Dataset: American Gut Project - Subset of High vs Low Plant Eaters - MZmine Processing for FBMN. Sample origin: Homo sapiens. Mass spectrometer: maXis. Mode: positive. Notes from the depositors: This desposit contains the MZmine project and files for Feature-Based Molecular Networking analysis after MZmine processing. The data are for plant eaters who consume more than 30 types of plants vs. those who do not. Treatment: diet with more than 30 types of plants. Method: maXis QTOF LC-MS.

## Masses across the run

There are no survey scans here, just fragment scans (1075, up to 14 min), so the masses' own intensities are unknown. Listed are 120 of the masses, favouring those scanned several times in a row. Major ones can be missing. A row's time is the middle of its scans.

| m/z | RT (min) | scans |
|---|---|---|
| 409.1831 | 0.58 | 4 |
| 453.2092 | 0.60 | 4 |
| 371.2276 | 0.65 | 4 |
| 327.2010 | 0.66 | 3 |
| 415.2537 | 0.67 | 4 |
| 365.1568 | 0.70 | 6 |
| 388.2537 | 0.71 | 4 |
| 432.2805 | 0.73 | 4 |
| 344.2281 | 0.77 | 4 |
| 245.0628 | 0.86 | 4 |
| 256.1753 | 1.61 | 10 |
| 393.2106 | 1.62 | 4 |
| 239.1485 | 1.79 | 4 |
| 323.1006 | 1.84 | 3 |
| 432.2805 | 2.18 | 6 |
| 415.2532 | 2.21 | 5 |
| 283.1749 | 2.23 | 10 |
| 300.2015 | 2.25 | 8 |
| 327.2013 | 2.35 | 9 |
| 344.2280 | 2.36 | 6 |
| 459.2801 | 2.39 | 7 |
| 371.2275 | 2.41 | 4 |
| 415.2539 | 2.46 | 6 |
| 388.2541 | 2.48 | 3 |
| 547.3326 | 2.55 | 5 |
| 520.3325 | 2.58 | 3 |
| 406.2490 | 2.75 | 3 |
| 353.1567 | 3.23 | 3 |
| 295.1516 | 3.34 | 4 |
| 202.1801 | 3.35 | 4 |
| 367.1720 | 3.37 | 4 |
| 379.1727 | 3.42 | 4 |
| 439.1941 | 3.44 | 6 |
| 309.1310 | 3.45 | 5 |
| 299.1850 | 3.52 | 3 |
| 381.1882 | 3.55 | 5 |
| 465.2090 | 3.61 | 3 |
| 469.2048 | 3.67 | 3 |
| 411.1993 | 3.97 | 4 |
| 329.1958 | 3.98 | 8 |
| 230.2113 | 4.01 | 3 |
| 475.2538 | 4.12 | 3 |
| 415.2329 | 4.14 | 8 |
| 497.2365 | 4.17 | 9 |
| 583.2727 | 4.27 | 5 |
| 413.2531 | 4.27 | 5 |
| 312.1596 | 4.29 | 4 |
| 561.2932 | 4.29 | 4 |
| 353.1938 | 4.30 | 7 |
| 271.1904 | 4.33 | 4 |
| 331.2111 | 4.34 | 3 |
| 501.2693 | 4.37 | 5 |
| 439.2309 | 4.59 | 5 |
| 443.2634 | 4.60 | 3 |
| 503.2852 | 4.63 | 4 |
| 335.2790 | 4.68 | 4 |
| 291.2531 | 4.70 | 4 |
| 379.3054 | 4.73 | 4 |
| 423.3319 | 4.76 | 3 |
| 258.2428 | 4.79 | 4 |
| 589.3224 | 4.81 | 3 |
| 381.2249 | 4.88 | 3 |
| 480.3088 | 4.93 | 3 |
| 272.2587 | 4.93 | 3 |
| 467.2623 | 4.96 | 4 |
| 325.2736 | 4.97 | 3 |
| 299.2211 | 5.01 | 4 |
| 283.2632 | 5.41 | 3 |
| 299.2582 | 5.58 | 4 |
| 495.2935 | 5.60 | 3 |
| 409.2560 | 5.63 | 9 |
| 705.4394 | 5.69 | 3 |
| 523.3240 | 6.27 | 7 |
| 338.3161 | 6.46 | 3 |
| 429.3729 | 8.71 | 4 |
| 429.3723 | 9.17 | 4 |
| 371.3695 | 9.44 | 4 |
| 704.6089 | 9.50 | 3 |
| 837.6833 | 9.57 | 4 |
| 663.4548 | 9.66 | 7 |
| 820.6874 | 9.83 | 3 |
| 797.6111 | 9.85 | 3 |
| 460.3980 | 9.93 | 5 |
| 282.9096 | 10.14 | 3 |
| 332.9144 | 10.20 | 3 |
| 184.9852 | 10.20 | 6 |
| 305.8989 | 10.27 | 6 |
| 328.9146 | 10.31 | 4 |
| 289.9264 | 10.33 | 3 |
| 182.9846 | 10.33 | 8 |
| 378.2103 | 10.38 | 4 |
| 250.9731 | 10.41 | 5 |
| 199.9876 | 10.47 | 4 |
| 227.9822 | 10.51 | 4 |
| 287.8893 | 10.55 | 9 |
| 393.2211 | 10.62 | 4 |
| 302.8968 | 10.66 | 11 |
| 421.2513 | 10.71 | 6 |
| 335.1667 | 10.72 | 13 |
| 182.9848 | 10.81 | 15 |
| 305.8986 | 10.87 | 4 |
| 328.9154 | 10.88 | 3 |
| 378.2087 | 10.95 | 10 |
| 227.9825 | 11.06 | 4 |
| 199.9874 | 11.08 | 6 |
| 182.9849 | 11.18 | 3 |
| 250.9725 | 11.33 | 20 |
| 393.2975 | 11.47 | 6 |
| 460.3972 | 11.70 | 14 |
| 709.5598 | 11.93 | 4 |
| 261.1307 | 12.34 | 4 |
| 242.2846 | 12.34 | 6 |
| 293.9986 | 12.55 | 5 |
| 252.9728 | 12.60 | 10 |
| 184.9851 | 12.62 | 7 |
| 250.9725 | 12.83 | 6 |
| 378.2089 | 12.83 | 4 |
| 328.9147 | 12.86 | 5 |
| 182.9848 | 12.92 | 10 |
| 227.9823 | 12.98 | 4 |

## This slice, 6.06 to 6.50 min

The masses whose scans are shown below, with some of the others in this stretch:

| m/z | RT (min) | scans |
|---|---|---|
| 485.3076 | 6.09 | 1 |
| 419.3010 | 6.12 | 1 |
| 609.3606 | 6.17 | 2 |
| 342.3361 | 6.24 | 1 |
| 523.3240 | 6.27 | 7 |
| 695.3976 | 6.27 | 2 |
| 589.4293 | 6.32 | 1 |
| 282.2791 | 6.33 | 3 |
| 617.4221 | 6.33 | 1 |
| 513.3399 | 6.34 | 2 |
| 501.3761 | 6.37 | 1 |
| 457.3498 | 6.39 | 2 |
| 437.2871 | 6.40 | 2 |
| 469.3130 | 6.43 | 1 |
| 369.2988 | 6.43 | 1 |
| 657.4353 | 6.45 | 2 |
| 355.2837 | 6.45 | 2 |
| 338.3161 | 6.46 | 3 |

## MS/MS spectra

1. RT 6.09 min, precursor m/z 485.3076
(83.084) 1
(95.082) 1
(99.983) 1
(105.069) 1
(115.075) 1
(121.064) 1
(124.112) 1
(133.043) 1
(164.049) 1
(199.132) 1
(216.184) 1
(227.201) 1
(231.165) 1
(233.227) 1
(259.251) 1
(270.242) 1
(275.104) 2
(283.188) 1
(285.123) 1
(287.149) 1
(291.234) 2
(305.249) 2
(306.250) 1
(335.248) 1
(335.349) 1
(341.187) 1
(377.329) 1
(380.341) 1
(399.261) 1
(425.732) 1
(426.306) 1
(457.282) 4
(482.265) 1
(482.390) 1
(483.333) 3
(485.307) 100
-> Fragments with one fitting formula: 124.112 C8H14N+, 105.069 C8H9+.

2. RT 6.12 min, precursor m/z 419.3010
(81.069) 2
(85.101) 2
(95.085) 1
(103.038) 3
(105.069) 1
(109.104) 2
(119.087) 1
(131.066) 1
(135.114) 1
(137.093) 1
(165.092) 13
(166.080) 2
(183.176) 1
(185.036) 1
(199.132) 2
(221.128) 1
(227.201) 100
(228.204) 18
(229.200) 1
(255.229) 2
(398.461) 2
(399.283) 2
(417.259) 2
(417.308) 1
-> Ion formula probably C22H43O7+.

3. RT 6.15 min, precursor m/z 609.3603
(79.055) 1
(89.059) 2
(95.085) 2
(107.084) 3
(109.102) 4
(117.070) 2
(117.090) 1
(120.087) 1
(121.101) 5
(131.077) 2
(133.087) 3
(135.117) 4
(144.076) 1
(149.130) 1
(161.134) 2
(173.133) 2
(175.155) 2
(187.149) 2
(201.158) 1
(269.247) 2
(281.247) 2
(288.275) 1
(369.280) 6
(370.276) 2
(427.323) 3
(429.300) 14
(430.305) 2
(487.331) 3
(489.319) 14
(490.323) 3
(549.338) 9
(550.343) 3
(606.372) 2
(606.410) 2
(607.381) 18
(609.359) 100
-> Precursor loses C2H4O2 to 549.338. Fragments with one fitting formula: 135.117 C10H15+, 121.101 C9H13+, 107.084 C8H11+, 95.085 C7H11+, 89.059 C4H9O2+.

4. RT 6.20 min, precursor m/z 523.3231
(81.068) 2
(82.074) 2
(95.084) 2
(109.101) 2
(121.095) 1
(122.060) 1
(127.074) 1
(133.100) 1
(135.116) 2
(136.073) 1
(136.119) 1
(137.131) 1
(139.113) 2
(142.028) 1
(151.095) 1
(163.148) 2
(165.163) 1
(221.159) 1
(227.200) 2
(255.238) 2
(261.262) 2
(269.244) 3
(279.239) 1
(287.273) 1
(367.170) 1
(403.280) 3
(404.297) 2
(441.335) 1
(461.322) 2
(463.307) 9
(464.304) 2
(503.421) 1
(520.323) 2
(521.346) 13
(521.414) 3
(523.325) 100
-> Fragments with one fitting formula: 165.163 C12H21+, 163.148 C12H19+, 137.131 C10H17+, 135.116 C10H15+, 133.100 C10H13+, 109.101 C8H13+, 95.084 C7H11+.

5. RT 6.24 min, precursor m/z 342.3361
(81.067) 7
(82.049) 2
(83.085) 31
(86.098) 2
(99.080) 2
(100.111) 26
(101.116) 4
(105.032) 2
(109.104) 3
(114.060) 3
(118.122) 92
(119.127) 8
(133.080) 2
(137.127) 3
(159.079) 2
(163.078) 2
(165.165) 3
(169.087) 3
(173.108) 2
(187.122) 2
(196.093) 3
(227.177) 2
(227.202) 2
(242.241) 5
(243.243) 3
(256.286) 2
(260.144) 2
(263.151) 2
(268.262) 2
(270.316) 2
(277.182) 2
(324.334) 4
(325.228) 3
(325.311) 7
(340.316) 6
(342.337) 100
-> C21H44NO2+; most likely C21H43NO2 as [M+H]+. No structure assigned. (p = 0.73).
Peak assignments:
  m/z 342.337 C21H44NO2+ precursor
  m/z 118.122 C6H16NO+
  m/z 100.111 C6H14N+
  m/z 83.085 C6H11+
Possible structures for C21H43NO2 [M+H]+ (probability):
  N-[(2R)-1-hydroxyhexan-2-yl]-3-methyltetradecanamide, CCCCCCCCCCCC(C)CC(=O)NC(CO)CCCC (0.08)
  4-(dimethylamino)butyl pentadecanoate, CCCCCCCCCCCCCCC(=O)OCCCCN(C)C (0.04)
  none of these (0.88)

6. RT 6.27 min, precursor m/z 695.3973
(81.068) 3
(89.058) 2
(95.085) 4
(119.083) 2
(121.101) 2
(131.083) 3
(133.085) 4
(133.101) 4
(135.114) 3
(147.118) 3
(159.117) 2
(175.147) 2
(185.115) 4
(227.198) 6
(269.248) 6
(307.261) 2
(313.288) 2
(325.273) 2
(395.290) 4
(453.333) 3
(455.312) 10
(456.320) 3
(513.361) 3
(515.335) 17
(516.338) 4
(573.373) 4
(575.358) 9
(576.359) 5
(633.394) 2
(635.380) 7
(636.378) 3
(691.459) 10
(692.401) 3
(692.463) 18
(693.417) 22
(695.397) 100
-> Fragments with one fitting formula: 159.117 C12H15+, 133.101 C10H13+, 121.101 C9H13+, 95.085 C7H11+.

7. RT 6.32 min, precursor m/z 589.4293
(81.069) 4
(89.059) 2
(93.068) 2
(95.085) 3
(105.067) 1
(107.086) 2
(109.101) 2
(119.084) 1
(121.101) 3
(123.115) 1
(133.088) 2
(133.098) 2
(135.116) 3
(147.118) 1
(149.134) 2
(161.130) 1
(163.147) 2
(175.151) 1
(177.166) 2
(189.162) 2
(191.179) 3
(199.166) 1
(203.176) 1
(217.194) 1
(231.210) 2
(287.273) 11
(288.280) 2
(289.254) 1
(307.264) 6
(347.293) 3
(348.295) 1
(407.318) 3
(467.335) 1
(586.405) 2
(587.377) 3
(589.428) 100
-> Fragments with one fitting formula: 163.147 C12H19+, 135.116 C10H15+, 123.115 C9H15+, 121.101 C9H13+, 119.084 C9H11+, 109.101 C8H13+, 95.085 C7H11+, 93.068 C7H9+, 89.059 C4H9O2+, 81.069 C6H9+. Often a marker: 89.059 (polyethylene glycol unit); isomers are possible.

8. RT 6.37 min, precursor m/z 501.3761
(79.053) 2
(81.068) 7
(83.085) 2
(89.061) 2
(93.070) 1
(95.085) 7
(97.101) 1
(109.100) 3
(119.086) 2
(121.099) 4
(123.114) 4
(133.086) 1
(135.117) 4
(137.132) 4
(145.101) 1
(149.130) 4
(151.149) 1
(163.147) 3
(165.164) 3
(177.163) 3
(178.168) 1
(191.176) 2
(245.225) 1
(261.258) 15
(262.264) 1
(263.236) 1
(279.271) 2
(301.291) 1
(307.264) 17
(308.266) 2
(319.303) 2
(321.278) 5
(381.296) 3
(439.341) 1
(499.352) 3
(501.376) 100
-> Fragments with one fitting formula: 165.164 C12H21+, 163.147 C12H19+, 137.132 C10H17+, 135.117 C10H15+, 133.086 C6H13O3+, 119.086 C9H11+, 97.101 C7H13+, 95.085 C7H11+, 93.070 C7H9+, 83.085 C6H11+.

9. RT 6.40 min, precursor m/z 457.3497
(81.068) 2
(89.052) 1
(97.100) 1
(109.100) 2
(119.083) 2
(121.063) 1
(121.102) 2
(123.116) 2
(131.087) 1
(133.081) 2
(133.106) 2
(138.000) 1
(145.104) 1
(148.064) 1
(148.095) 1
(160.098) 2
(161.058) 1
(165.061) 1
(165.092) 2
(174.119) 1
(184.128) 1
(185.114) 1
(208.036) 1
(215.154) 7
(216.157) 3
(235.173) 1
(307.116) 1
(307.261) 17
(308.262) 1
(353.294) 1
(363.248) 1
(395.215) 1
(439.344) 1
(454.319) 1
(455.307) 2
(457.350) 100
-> Fragments with one fitting formula: 148.095 C6H14NO3+, 123.116 C9H15+, 109.100 C8H13+, 97.100 C7H13+.

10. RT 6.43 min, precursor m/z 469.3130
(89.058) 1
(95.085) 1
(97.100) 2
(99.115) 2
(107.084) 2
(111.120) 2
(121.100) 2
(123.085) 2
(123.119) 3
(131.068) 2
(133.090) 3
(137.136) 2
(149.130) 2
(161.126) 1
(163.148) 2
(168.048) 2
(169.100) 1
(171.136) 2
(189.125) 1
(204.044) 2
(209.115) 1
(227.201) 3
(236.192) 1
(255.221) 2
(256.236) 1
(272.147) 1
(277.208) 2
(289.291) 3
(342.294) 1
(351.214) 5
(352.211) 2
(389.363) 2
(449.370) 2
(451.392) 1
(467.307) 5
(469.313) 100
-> Fragments with one fitting formula: 169.100 C13H13+, 163.148 C12H19+, 121.100 C9H13+, 95.085 C7H11+.

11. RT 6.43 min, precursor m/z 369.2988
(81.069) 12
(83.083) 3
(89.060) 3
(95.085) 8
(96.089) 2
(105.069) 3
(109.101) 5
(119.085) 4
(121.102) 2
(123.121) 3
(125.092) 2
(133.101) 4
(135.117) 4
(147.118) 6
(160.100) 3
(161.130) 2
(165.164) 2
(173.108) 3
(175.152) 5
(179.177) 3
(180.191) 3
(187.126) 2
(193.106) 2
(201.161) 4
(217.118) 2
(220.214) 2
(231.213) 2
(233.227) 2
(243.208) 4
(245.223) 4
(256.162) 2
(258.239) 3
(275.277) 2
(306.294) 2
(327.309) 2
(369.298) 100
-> Ion formula probably C22H41O4+.

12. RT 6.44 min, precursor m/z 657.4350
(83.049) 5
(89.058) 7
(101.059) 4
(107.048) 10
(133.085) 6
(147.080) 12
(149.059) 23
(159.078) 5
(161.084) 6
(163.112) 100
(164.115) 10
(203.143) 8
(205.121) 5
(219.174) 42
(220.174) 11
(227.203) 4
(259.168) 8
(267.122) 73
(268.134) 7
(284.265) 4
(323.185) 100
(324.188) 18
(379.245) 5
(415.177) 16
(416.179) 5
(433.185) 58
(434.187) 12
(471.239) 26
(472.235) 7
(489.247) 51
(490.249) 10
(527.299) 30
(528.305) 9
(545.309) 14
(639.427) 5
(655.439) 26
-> Composition C39H61O8+; not identified further. (p = 0.92). Class: Benzene and substituted derivatives.
Peak assignments:
  m/z 545.309 C31H45O8+
  m/z 527.299 C31H43O7+
  m/z 489.247 C27H37O8+
  m/z 433.185 C23H29O8+
  m/z 379.245 C22H35O5+
  m/z 323.185 C18H27O5+
  m/z 267.122 C14H19O5+
  m/z 259.168 C17H23O2+
  m/z 219.174 C15H23O+
  m/z 205.121 C13H17O2+
  m/z 203.143 C14H19O+
  m/z 149.059 C9H9O2+
  m/z 147.080 C10H11O+
  m/z 107.048 C7H7O+
  m/z 101.059 C5H9O2+
  m/z 83.049 C5H7O+

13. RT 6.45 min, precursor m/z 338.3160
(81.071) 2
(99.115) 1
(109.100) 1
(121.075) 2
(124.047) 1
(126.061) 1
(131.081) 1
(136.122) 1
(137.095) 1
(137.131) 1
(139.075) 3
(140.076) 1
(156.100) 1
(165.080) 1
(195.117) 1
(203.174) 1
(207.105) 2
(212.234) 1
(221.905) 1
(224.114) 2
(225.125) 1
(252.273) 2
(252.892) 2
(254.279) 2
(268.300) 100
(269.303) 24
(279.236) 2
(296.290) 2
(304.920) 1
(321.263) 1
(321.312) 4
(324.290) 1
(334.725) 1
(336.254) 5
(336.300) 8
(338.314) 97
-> Tentative formulas, best first: C20H40N3O+ 0.29.

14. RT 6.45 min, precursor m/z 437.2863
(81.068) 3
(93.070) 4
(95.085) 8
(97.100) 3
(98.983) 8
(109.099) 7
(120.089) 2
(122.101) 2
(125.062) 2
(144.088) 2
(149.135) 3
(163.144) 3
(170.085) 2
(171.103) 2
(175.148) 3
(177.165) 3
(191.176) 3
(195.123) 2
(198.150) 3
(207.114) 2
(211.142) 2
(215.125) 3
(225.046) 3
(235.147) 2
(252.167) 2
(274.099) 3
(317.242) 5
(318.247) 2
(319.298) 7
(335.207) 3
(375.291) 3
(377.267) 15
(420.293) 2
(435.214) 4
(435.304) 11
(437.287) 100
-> Ion formula probably C23H42NaO6+. A better scan would help confirm this. (p = 0.73).
Peak assignments:
  m/z 437.287 C23H42NaO6+ precursor
  m/z 377.267 C23H37O4+
  m/z 319.298 C22H39O+
  m/z 317.242 C19H34NaO2+
  m/z 235.147 C18H19+
  m/z 175.148 C13H19+
  m/z 97.100 C7H13+
  m/z 95.085 C7H11+
  m/z 93.070 C7H9+

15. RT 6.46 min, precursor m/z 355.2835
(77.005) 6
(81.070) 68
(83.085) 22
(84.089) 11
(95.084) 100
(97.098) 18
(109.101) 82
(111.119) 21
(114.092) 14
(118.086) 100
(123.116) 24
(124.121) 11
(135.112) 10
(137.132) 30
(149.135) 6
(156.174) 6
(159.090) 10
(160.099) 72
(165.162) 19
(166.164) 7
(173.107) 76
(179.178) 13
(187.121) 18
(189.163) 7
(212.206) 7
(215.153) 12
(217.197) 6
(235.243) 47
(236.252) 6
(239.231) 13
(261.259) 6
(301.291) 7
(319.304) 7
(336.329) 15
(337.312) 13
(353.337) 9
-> Ion formula probably C21H39O4+.

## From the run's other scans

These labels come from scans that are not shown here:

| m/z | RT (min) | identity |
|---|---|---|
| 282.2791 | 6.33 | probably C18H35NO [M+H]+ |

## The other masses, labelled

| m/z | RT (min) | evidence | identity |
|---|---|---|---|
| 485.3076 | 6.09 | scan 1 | no label |
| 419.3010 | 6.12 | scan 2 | tentatively C22H43O7+ |
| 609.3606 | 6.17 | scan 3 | no label |
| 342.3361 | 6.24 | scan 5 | probably C21H43NO2 [M+H]+ |
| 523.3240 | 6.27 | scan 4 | no label |
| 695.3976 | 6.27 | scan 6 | no label |
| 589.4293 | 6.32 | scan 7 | no label |
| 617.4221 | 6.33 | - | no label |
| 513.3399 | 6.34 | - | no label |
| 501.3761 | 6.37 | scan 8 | no label |
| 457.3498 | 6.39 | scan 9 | no label |
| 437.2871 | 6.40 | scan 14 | tentatively C23H42NaO6+ |
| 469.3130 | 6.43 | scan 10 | no label |
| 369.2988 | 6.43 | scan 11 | tentatively C22H41O4+ |
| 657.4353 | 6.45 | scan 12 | C39H61O8+ |
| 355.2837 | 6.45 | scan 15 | tentatively C21H39O4+ |
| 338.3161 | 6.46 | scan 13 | no label |